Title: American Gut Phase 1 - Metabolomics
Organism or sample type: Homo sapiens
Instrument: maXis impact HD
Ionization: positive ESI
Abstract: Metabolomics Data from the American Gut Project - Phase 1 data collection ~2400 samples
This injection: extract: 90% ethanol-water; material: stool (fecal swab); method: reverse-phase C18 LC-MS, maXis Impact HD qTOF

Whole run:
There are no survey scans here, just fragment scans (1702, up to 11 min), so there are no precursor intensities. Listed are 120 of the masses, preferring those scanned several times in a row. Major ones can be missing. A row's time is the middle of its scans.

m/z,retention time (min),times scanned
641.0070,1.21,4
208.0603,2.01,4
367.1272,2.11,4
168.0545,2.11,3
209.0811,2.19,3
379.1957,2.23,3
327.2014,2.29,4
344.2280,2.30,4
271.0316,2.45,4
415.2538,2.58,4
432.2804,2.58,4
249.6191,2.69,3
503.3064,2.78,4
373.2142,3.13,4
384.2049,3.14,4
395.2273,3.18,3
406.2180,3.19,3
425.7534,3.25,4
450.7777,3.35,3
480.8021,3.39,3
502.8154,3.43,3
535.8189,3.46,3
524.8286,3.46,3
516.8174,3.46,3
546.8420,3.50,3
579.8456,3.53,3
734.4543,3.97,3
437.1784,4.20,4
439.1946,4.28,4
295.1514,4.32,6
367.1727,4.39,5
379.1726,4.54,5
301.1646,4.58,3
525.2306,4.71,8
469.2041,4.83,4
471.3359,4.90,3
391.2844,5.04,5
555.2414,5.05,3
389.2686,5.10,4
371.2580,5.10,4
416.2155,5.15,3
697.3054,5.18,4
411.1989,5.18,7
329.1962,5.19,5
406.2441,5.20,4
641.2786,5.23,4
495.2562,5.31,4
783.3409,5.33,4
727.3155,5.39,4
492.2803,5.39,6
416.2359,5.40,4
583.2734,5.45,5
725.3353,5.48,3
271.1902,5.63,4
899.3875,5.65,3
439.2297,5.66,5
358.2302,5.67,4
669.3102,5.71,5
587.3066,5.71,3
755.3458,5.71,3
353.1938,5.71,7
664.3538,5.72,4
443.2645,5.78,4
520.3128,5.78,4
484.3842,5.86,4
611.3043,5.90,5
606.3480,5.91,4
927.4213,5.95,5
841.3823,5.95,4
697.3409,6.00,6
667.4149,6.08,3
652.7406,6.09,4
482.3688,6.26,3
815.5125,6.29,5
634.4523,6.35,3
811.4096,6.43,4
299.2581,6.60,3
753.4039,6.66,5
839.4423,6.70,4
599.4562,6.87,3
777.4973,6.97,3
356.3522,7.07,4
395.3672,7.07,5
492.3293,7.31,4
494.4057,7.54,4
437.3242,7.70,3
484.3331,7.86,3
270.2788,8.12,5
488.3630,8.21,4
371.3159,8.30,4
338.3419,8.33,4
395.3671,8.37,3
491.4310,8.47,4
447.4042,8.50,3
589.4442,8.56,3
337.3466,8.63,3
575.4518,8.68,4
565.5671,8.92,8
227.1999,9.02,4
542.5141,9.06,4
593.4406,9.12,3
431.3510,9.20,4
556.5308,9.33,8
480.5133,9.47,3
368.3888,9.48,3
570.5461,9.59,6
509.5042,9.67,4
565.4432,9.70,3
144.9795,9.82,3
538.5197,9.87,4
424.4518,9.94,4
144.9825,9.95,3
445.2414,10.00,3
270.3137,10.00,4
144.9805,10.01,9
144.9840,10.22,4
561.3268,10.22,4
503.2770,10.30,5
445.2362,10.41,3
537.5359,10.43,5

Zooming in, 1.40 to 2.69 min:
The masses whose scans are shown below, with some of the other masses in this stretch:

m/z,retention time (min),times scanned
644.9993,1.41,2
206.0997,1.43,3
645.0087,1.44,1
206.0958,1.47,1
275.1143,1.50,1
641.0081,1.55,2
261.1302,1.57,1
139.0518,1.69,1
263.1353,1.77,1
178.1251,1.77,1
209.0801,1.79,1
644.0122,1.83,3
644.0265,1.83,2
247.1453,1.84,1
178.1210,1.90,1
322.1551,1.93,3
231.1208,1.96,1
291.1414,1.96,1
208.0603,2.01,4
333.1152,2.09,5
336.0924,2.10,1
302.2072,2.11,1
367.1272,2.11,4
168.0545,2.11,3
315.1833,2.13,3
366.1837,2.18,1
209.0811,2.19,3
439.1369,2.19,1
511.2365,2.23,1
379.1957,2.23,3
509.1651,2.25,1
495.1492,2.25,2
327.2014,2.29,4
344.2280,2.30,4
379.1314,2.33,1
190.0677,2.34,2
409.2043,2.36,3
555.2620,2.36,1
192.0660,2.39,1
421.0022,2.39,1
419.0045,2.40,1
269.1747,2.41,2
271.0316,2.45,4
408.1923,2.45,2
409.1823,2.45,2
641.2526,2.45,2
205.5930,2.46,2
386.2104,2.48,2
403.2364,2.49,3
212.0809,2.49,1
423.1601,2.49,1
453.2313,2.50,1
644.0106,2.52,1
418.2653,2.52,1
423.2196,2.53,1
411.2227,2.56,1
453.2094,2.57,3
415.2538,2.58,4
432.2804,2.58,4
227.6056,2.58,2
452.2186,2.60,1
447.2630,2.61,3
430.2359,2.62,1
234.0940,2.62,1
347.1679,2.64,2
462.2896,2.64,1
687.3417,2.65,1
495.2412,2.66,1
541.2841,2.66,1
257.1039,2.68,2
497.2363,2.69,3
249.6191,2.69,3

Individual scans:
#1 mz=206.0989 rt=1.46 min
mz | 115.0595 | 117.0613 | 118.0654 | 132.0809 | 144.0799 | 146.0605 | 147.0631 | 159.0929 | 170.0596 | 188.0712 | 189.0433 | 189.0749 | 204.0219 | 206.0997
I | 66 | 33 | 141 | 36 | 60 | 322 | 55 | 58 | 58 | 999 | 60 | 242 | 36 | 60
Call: Small ions: 144.0799 C10H10N+, 118.0654 C8H8N+. Formula: undetermined. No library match.

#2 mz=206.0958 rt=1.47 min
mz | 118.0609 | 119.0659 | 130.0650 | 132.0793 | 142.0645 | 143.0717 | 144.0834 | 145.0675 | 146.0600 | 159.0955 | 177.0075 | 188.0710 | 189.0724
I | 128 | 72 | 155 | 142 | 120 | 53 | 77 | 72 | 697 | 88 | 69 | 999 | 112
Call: Small ions: 130.0650 C9H8N+. Formula: undetermined. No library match.

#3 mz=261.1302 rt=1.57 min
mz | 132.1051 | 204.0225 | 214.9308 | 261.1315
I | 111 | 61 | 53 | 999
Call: Best ion formula, uncertain: C10H22NaO6+. Another ion of the same compound would help confirm this.

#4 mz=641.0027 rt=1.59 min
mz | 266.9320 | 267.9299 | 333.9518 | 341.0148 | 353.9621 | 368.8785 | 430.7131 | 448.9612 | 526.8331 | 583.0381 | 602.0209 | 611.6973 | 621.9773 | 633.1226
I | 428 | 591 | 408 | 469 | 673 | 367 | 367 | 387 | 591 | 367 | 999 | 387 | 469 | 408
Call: Reads as inorganic or metal-containing ion.

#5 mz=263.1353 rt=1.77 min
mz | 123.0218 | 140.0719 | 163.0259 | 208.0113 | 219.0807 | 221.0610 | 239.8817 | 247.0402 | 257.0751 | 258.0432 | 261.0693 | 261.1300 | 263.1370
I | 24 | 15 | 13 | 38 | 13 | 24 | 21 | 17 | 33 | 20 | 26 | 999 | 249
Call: Best ion formula, uncertain: C12H20N2NaO3+. Another ion of the same compound would help confirm this.

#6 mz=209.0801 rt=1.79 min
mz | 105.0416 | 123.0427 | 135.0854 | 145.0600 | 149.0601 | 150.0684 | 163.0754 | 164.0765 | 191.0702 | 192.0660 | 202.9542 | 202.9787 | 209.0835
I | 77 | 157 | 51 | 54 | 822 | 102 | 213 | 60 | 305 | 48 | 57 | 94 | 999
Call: Losses from the precursor: H2O to 191.0702, CH2O2 to 163.0754. Candidate ion formulas, none certain: C11H13O4+ 0.97. If C11H13O4+: assigned ions: 191.0702 C11H11O3+, 163.0754 C10H11O2+, 149.0601 C9H9O2+. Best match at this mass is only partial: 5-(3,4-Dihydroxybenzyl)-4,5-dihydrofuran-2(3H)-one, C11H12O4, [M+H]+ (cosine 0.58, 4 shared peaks).

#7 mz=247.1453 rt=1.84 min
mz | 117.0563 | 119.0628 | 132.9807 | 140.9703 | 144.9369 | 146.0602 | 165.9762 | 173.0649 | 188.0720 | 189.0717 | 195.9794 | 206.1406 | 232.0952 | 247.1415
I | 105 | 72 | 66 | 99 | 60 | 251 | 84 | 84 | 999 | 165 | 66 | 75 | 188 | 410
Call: Ion formula C14H19N2O2+; adduct and structure open. A better scan would help confirm this.

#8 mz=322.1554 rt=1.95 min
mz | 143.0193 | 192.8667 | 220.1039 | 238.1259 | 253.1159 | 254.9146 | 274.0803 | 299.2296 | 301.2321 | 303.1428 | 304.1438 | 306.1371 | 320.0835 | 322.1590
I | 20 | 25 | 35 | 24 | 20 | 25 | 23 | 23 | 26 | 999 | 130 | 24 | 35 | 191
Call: Best ion formula, uncertain: C19H20N3O2+. A better scan would help confirm this.

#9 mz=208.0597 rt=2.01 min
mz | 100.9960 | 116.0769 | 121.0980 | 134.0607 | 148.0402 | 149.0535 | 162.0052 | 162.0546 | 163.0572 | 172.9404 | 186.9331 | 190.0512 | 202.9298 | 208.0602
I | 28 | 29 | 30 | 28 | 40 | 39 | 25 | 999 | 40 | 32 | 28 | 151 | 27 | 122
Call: C10H10NO4+; most likely C10H9NO4 as [M+H]+. No structure assigned. A better scan would help confirm this.
Annotated peaks:
  162.0546 = C9H8NO2+ loss of CH2O2
  208.0602 = precursor

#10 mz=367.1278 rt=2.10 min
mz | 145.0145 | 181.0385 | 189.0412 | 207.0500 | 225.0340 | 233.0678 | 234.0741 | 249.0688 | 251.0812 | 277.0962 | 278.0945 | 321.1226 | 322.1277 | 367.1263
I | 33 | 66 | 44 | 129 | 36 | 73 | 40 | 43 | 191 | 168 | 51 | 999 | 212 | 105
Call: Best ion formula, uncertain: C20H19N2O5+. A better scan would help confirm this.
Annotated peaks:
  251.0812 = C15H11N2O2+
  277.0962 = C17H13N2O2+ loss of C3H6O3
  321.1226 = C19H17N2O3+ loss of CH2O2
  367.1263 = precursor

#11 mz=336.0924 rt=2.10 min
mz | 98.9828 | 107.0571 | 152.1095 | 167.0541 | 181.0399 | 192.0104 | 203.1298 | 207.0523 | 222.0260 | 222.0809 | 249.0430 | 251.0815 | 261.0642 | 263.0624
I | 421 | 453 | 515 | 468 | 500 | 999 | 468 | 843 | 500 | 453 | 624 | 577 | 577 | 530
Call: Formula: undetermined. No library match.

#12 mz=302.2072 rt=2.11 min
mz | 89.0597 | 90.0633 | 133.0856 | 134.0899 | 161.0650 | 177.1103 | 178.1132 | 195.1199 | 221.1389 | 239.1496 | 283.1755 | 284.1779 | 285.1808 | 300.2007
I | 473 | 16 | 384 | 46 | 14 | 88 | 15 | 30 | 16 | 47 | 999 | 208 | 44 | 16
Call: Probably not a sample metabolite as such: magnesium adduct ion, MgC16H31O2Na+.

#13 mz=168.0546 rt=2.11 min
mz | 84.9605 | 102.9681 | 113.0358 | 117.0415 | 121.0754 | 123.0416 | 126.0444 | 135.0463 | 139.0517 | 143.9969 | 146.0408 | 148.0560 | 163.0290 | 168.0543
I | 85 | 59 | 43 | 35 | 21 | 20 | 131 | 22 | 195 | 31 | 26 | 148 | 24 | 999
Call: Losses from the precursor: C2H2O to 126.0444. Formula: undetermined. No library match.

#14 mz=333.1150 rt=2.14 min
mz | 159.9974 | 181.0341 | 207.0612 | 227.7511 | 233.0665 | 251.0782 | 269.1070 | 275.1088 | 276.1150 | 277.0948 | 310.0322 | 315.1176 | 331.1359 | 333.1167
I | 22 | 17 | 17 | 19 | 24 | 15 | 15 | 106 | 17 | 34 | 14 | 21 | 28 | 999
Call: Best ion formula, uncertain: C12H22NaO9+. A better scan would help confirm this.

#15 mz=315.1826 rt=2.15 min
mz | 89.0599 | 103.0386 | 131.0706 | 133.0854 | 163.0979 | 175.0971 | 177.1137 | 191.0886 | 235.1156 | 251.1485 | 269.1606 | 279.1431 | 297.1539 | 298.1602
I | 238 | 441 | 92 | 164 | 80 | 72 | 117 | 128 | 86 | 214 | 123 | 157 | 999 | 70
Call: Probably not a sample metabolite as such: magnesium adduct ion, MgC15H31O3S+.

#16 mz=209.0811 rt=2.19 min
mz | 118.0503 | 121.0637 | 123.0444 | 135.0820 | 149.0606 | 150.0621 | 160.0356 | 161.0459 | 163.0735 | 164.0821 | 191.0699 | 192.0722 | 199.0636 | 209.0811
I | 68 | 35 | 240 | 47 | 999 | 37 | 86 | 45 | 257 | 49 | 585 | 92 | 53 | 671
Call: Ion formula C11H13O4+; adduct and structure open. A better scan would help confirm this.

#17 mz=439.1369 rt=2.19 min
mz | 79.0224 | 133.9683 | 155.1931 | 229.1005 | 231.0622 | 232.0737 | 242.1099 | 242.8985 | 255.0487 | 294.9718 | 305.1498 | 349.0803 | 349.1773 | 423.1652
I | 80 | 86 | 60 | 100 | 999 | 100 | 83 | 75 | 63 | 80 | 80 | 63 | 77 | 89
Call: Best ion formula, uncertain: C22H24NaO8+. A better scan would help confirm this.
Annotated peaks:
  229.1005 = C18H13+
  231.0622 = C11H12NaO4+
  232.0737 = C13H12O4+•
  255.0487 = C11H11O7+
  305.1498 = C19H22NaO2+

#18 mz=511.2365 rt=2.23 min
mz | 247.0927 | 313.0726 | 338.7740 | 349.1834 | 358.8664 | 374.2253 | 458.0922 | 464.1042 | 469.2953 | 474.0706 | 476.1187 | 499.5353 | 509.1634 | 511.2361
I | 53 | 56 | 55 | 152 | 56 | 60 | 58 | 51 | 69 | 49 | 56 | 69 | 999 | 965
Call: Best ion formula, uncertain: C20H40NaO13+. Another ion of the same compound would help confirm this.

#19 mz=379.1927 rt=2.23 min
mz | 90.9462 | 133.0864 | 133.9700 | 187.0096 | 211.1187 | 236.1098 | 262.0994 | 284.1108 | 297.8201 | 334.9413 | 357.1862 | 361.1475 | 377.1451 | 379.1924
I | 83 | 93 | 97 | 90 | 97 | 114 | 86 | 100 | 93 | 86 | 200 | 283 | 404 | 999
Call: Best ion formula, uncertain: C15H32NaO9+. Another ion of the same compound would help confirm this.

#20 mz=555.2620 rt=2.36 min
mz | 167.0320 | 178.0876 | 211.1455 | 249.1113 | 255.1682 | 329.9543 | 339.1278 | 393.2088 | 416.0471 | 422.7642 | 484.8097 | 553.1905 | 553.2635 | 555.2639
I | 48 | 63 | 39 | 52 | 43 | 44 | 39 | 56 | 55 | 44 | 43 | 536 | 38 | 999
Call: Best ion formula, uncertain: C22H44NaO14+. Another ion of the same compound would help confirm this.

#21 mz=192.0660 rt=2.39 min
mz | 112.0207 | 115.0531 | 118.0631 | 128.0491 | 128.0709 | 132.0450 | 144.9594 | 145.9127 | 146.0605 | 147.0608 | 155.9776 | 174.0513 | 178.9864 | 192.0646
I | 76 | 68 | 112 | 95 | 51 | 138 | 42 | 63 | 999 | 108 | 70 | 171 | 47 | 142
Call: C10H10NO3+; most likely C10H9NO3 as [M+H]+. No structure assigned. A better scan would help confirm this.
Ranked candidates for C10H9NO3 [M+H]+:
  (2-oxo-2,3-dihydro-1H-indol-3-yl)acetic acid, O=C(O)CC1C(O)=Nc2ccccc21 0.20
  3-oxo-2,4-dihydro-1H-quinoline-2-carboxylic acid, O=C(O)C1Nc2ccccc2CC1=O 0.06
  2-oxo-1,2,3,4-tetrahydroquinoline-4-carboxylic acid, O=C(O)C1CC(O)=Nc2ccccc21 0.03
  5-hydroxyindole-3-acetic acid, O=C(O)Cc1c[nH]c2ccc(O)cc12 0.03
  other 0.68
Annotated peaks:
  115.0531 = C9H7+ loss of CH3NO3
  128.0491 = C9H6N+ loss of CH2O2 + H2O
  132.0450 = C8H6NO+ loss of C2H4O2
  146.0605 = C9H8NO+ loss of CH2O2
  192.0646 = precursor

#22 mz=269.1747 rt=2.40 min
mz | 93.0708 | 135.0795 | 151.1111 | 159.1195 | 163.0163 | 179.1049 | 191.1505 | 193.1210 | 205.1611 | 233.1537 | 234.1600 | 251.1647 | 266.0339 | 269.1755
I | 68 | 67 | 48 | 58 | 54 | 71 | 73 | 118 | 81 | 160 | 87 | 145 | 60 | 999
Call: Ion formula C15H25O4+; adduct and structure open.

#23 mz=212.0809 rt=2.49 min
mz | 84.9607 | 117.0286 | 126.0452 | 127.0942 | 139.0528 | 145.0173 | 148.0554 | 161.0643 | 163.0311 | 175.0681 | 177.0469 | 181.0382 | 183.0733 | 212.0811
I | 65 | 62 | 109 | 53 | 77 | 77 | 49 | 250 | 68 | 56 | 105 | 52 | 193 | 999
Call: Best ion formula, uncertain: C12H10N3O+. A better scan would help confirm this.

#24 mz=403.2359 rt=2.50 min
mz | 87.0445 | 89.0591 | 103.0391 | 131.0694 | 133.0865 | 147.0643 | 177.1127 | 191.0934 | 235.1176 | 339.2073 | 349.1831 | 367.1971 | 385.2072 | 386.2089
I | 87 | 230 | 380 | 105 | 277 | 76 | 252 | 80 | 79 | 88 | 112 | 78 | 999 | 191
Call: Probably not a sample metabolite as such: magnesium adduct ion, MgC14H36N4O6Na+.

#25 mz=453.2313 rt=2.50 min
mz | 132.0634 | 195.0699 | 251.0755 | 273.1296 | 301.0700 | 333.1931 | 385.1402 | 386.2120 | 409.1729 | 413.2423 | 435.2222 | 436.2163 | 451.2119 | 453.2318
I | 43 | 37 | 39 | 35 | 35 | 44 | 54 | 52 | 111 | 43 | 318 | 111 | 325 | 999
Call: Best ion formula, uncertain: C19H34N4NaO7+. Another ion of the same compound would help confirm this.

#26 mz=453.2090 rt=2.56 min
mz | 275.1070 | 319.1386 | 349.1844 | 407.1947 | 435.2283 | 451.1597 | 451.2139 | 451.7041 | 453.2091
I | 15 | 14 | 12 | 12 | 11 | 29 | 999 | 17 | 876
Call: Ion formula C18H38KO10+; adduct and structure open. Another ion of the same compound would help confirm this.

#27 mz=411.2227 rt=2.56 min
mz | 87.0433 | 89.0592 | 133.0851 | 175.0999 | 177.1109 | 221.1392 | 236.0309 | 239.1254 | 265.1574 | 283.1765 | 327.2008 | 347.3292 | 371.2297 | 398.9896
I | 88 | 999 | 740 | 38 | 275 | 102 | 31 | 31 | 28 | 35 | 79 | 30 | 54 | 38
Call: Best ion formula, uncertain: C18H35O10+. A better scan would help confirm this.
Annotated peaks:
  87.0433 = C4H7O2+
  89.0592 = C4H9O2+
  221.1392 = C10H21O5+
  327.2008 = C14H31O8+ loss of C4H4O2

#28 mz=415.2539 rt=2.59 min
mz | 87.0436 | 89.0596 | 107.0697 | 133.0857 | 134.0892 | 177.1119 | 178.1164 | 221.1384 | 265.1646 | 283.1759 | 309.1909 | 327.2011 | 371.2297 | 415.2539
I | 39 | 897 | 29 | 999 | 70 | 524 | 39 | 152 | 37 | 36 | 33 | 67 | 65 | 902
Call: Nonaethylene glycol, C18H38O10, [M+H]+, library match (level 2). SMILES OCCOCCOCCOCCOCCOCCOCCOCCOCCO. Compound class: Organic oxygen compounds / Organooxygen compounds.
Annotated peaks:
  87.0436 = C4H7O2+
  89.0596 = C4H9O2+ (*CCOCCO)
  107.0697 = C4H11O3+ (*OCCOCCO)
  221.1384 = C10H21O5+ (*CCOCCOCCOCCOCCO)
  265.1646 = C12H25O6+ (*CCOCCOCCOCCOCCOCCO)
  283.1759 = C12H27O7+ (*OCCOCCOCCOCCOCCOCCO)
  309.1909 = C14H29O7+ (*CCOCCOCCOCCOCCOCCOCCO)
  327.2011 = C14H31O8+ (*OCCOCCOCCOCCOCCOCCOCCO)
  415.2539 = precursor

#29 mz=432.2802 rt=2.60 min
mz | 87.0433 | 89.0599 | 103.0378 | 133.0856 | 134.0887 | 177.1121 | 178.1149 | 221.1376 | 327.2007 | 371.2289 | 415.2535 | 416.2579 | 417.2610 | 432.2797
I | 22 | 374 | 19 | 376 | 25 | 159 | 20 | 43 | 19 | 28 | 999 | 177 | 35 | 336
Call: Appears at about the same time as scan 28, and the two masses fit one molecule, C18H38O10, as [M+H]+ there and [M+NH4]+ here. Likely Nonaethylene glycol, OCCOCCOCCOCCOCCOCCOCCOCCOCCO (C18H38O10, [M+NH4]+). Likely class: Organooxygen compounds.
Ranked candidates for C18H38O10 [M+NH4]+:
  Nonaethylene glycol, OCCOCCOCCOCCOCCOCCOCCOCCOCCO 0.87
  other 0.13
Annotated peaks:
  89.0599 = C4H9O2+ (*CCOCCO)
  221.1376 = C10H21O5+ (*CCOCCOCCOCCOCCO)
  415.2535 = C18H39O10+ loss of NH3
  432.2797 = precursor

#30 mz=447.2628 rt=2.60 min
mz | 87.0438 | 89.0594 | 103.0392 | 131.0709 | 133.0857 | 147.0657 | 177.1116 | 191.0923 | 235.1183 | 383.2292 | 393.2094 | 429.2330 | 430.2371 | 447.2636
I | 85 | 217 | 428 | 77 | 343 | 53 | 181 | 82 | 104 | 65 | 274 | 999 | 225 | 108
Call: Small ions: 131.0709 C6H11O3+, 103.0392 C4H7O3+, 89.0594 C4H9O2+, 87.0438 C4H7O2+. Formula: undetermined. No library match.

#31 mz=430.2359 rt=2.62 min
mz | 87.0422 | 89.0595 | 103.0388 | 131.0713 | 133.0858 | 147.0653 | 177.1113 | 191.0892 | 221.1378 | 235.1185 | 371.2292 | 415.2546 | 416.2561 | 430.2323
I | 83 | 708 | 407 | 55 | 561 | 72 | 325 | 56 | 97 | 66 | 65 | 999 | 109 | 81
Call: Small ions: 103.0388 C4H7O3+, 89.0595 C4H9O2+. Formula: undetermined. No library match.

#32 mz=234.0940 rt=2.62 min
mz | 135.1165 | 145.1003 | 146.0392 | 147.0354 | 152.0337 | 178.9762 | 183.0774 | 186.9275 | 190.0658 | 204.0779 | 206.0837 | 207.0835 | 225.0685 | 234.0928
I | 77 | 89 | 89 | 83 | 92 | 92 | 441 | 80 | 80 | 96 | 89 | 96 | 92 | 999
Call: Losses from the precursor: HCN to 207.0835. Small ions: 145.1003 C11H13+, 135.1165 C10H15+. Formula: undetermined. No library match.

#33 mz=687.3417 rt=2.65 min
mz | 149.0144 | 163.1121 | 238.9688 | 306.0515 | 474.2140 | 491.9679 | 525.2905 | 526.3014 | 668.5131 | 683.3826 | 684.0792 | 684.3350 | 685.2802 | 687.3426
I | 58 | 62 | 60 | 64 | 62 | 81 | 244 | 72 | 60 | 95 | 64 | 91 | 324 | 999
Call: Best ion formula, uncertain: C28H56NaO17+. A better scan would help confirm this.

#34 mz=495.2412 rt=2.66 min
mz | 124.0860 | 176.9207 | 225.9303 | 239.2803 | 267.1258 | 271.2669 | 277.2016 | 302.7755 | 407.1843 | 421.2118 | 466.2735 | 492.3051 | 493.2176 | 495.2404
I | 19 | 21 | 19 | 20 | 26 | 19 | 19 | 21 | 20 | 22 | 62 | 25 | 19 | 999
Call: Best ion formula, uncertain: C20H40NaO12+. A better scan would help confirm this.

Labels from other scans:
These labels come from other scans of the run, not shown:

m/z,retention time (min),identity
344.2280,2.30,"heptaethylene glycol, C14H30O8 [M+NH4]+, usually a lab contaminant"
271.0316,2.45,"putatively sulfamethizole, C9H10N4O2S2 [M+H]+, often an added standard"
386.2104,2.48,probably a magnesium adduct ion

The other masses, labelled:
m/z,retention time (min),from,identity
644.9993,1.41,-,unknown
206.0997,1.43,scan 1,unknown
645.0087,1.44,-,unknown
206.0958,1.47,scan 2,unknown
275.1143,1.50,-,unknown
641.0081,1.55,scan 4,probably an inorganic or metal-containing ion
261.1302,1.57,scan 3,tentatively C10H22NaO6+
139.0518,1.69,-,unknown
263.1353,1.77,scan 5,tentatively C12H20N2NaO3+
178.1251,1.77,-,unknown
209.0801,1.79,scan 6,unknown
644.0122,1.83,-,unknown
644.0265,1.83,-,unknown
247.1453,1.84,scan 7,probably C14H19N2O2+
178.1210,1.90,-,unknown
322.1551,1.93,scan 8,tentatively C19H20N3O2+
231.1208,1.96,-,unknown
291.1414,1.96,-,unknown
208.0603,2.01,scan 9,probably C10H9NO4 [M+H]+
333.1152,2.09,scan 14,tentatively C12H22NaO9+
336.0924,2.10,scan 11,unknown
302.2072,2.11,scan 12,probably a magnesium adduct ion
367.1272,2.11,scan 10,tentatively C20H19N2O5+
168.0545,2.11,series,"likely an ethoxylated polymer, one of a series 44.026 Da apart in neutral mass"
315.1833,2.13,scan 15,probably a magnesium adduct ion
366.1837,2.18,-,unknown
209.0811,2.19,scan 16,probably C11H13O4+
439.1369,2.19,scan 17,tentatively C22H24NaO8+
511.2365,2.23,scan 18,tentatively C20H40NaO13+
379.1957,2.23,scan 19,tentatively C15H32NaO9+
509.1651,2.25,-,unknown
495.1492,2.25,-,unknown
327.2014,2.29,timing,"probably [M+H]+ of the molecule that gives 344.2280 (heptaethylene glycol), usually a lab contaminant"
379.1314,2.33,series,"likely an ethoxylated polymer, one of a series 44.026 Da apart in neutral mass"
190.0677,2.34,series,"likely an ethoxylated polymer, one of a series 44.026 Da apart in neutral mass"
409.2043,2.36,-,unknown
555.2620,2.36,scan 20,tentatively C22H44NaO14+
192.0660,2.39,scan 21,probably C10H9NO3 [M+H]+
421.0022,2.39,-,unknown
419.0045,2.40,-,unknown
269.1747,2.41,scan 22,probably C15H25O4+
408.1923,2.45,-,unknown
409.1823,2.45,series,"likely an ethoxylated polymer, one of a series 44.026 Da apart in neutral mass"
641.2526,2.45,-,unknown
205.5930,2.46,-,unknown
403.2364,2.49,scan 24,probably a magnesium adduct ion
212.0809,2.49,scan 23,tentatively C12H10N3O+
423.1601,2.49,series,"likely an ethoxylated polymer, one of a series 44.026 Da apart in neutral mass"
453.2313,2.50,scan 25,tentatively C19H34N4NaO7+
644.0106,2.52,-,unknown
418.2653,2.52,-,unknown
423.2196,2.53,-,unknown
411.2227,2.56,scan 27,tentatively C18H35O10+
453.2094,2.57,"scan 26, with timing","probably [M+K]+ of the molecule that gives 415.2538 (putatively Nonaethylene glycol), usually a lab contaminant"
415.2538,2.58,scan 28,"putatively Nonaethylene glycol, C18H38O10 [M+H]+, usually a lab contaminant"
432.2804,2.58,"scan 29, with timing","probably [M+NH4]+ of the molecule that gives 415.2538 (putatively Nonaethylene glycol), usually a lab contaminant"
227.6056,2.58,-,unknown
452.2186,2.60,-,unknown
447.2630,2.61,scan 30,unknown
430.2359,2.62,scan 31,unknown
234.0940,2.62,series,"likely an ethoxylated polymer, one of a series 44.026 Da apart in neutral mass"
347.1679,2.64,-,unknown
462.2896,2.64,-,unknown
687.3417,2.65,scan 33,tentatively C28H56NaO17+
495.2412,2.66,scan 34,tentatively C20H40NaO12+
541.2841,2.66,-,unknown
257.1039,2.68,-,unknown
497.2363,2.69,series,"likely an ethoxylated polymer, one of a series 44.026 Da apart in neutral mass"
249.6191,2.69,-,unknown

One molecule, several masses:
- At 2.30 min, 2 masses probably come from one molecule, heptaethylene glycol (C14H30O8), usually a lab contaminant: 344.2280 [M+NH4]+ and 327.2014 [M+H]+.
- At 2.58 min, 3 masses probably come from one molecule, putatively Nonaethylene glycol (C18H38O10), usually a lab contaminant: 415.2538 [M+H]+, 432.2804 [M+NH4]+ and 453.2094 [M+K]+.